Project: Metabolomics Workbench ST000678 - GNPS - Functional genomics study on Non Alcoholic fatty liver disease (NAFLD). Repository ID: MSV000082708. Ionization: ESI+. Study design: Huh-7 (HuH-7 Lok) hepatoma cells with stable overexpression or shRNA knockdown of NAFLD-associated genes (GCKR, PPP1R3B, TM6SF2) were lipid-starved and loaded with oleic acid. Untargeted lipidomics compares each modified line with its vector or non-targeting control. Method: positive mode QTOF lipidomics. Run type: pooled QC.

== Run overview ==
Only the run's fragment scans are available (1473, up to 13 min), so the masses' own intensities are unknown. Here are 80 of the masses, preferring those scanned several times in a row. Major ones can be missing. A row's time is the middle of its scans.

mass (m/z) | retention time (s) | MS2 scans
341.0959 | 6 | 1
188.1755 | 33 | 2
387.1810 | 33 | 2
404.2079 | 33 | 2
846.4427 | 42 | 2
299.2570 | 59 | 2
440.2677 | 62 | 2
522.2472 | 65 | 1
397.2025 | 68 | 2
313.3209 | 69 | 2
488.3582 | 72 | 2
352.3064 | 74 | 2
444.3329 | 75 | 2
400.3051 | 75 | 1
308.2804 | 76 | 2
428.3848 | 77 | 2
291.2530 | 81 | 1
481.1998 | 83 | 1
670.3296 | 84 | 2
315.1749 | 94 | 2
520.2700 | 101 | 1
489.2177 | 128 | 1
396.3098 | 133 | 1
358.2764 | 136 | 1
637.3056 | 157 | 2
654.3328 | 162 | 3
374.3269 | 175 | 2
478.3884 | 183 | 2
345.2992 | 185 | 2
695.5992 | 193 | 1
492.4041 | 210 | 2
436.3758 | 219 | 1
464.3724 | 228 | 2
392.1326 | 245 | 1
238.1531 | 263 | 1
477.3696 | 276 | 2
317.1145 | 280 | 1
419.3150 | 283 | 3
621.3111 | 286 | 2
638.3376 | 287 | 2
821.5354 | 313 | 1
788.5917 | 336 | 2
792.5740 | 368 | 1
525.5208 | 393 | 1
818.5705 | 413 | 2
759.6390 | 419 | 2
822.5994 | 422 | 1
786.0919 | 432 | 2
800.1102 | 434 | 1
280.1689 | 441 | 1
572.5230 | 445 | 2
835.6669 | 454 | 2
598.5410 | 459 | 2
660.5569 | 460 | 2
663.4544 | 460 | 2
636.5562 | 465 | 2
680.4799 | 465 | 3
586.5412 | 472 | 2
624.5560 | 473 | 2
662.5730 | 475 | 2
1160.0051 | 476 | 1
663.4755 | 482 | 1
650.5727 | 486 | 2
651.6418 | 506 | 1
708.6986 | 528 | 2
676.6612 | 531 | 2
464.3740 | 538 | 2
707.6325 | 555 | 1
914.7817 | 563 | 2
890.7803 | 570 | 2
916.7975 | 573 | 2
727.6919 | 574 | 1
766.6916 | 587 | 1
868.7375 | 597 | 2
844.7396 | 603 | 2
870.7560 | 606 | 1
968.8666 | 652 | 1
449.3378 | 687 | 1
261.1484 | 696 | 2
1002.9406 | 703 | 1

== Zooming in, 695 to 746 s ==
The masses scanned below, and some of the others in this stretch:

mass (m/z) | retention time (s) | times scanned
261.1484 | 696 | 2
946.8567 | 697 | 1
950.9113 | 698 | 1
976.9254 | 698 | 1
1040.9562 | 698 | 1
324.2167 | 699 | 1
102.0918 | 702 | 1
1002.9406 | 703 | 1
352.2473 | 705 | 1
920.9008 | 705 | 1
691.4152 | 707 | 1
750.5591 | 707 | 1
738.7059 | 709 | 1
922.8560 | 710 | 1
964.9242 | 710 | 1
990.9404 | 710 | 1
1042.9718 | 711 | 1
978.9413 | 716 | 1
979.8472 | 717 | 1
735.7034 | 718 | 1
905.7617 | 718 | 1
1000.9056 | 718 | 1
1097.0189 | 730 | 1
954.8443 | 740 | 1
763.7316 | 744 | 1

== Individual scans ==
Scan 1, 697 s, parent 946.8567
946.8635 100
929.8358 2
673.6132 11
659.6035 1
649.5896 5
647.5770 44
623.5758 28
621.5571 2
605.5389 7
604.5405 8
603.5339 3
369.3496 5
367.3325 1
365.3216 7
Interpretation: Tentative composition C63H112NO4+. (p = 0.53).
Possible structures for C63H108O4 [M+NH4]+ (probability): CCCCCC=CCC=CCCCCCCCC(=O)OC(CC=CCCCCCCCC(=O)OC1CCC2(C)C(=CCC3C2CCC2(C)C(C(C)CCCC(C)C)CCC32)C1)CCCCCC (in silico): 0.15; something else: 0.85
Peak formulas, by exact mass: 365.3216 C27H41+; 369.3496 C27H45+; 603.5339 C39H71O4+; 604.5405 C39H72O4+•; 605.5389 C38H71NO4+•; 621.5571 C43H73O2+; 623.5758 C43H75O2+; 647.5770 C45H75O2+; 649.5896 C45H77O2+; 673.6132 C44H81O4+; 929.8358 C63H109O4+ loss of NH3; 946.8635 C63H112NO4+ precursor

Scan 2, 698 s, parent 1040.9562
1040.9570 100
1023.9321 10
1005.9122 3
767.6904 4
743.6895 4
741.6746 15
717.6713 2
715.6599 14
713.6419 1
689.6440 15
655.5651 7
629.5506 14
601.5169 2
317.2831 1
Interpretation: Ion C67H126NO6+, likely [M+NH4]+ of C67H122O6; structure open. (p = 0.72).
Peak formulas, by exact mass: 317.2831 C22H37O+; 601.5169 C39H69O4+; 629.5506 C41H73O4+; 655.5651 C43H75O4+; 689.6440 C45H85O4+; 713.6419 C47H85O4+; 715.6599 C47H87O4+; 717.6713 C47H89O4+; 741.6746 C49H89O4+; 743.6895 C49H91O4+; 767.6904 C51H91O4+; 1023.9321 C67H123O6+ loss of NH3; 1040.9570 C67H126NO6+ precursor

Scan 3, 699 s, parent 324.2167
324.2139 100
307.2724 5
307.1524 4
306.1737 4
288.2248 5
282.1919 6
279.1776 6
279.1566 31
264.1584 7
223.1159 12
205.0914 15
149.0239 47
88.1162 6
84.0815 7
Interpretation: Low-mass fragments fit 84.0815 C5H10N+.

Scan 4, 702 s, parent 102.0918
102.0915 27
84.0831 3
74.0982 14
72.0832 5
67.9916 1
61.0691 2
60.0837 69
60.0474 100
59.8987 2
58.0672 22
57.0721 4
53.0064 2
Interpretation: Tentative composition C5H12NO+.

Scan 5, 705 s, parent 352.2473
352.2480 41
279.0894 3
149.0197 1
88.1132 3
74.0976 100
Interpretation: The ion is C20H34NO4+. A better scan would help confirm this.

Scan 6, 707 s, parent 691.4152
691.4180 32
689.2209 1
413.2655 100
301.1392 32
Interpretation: Tentative composition C40H60NaO8+. A better scan would help confirm this. (p = 0.76).
Peak formulas, by exact mass: 301.1392 C16H22NaO4+; 413.2655 C24H38NaO4+; 691.4180 C40H60NaO8+ precursor

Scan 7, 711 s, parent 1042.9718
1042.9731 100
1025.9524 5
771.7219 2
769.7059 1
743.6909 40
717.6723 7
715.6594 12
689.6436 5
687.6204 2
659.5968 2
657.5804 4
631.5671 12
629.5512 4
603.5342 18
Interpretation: Tentative composition C67H128NO6+.
Peak formulas, by exact mass: 603.5342 C39H71O4+; 629.5512 C41H73O4+; 631.5671 C41H75O4+; 657.5804 C43H77O4+; 659.5968 C43H79O4+; 689.6436 C45H85O4+; 715.6594 C47H87O4+; 717.6723 C47H89O4+; 743.6909 C49H91O4+; 771.7219 C51H95O4+; 1042.9731 C67H128NO6+ precursor

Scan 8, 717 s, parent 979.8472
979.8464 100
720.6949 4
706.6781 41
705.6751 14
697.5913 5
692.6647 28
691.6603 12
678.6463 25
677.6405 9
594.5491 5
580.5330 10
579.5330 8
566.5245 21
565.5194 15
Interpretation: Tentative composition C62H111N2O6+. This ion alone may not settle the call. (p = 0.62).
Peak formulas, by exact mass: 565.5194 C36H69O4+; 579.5330 C37H71O4+; 580.5330 C39H68N2O+•; 594.5491 C40H70N2O+•; 677.6405 C44H85O4+; 691.6603 C45H87O4+; 705.6751 C46H89O4+; 979.8464 C62H111N2O6+ precursor

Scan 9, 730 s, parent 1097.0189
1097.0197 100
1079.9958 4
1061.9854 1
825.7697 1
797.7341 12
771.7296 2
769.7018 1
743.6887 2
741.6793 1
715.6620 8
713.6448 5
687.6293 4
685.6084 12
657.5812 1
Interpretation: Tentative composition C71H134NO6+. (p = 0.57).
Peak formulas, by exact mass: 657.5812 C43H77O4+; 687.6293 C45H83O4+; 713.6448 C47H85O4+; 715.6620 C47H87O4+; 743.6887 C49H91O4+; 797.7341 C53H97O4+; 825.7697 C55H101O4+; 1061.9854 C71H129O5+ loss of H2O + NH3; 1079.9958 C71H131O6+ loss of NH3; 1097.0197 C71H134NO6+ precursor

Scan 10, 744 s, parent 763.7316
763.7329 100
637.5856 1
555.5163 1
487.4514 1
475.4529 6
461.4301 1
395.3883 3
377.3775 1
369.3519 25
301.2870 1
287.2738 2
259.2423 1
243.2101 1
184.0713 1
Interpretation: Probably CE 26:1, C53H94O2, as [M+H]+. (p = 0.83).
Peak formulas, by exact mass: 287.2738 C21H35+; 369.3519 C27H45+; 377.3775 C26H49O+; 395.3883 C26H51O2+; 475.4529 C32H59O2+; 487.4514 C33H59O2+; 555.5163 C38H67O2+; 763.7329 C53H95O2+ precursor

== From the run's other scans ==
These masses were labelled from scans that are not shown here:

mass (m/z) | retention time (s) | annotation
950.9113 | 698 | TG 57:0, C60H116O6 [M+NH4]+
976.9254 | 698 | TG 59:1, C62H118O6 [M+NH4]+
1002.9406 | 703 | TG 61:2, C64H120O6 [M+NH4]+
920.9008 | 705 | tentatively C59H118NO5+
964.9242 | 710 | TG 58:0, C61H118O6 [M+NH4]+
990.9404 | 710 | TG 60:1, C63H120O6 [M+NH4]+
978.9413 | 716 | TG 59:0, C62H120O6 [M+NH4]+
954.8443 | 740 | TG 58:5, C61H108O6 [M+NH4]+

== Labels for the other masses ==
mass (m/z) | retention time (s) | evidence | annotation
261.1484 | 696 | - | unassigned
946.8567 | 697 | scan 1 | tentatively C63H112NO4+
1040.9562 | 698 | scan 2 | probably C67H122O6 [M+NH4]+
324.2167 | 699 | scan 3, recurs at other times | unassigned (perhaps background, or a peak's tail)
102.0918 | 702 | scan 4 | tentatively C5H12NO+
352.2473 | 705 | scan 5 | probably C20H34NO4+
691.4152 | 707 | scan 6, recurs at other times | tentatively C40H60NaO8+ (perhaps background, or a peak's tail)
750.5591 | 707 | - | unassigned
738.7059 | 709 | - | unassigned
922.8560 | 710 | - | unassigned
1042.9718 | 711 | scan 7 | tentatively C67H128NO6+
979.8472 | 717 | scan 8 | tentatively C62H111N2O6+
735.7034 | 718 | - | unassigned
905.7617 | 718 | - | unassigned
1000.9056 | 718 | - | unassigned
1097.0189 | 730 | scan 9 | tentatively C71H134NO6+
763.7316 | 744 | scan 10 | likely CE 26:1, C53H94O2 [M+H]+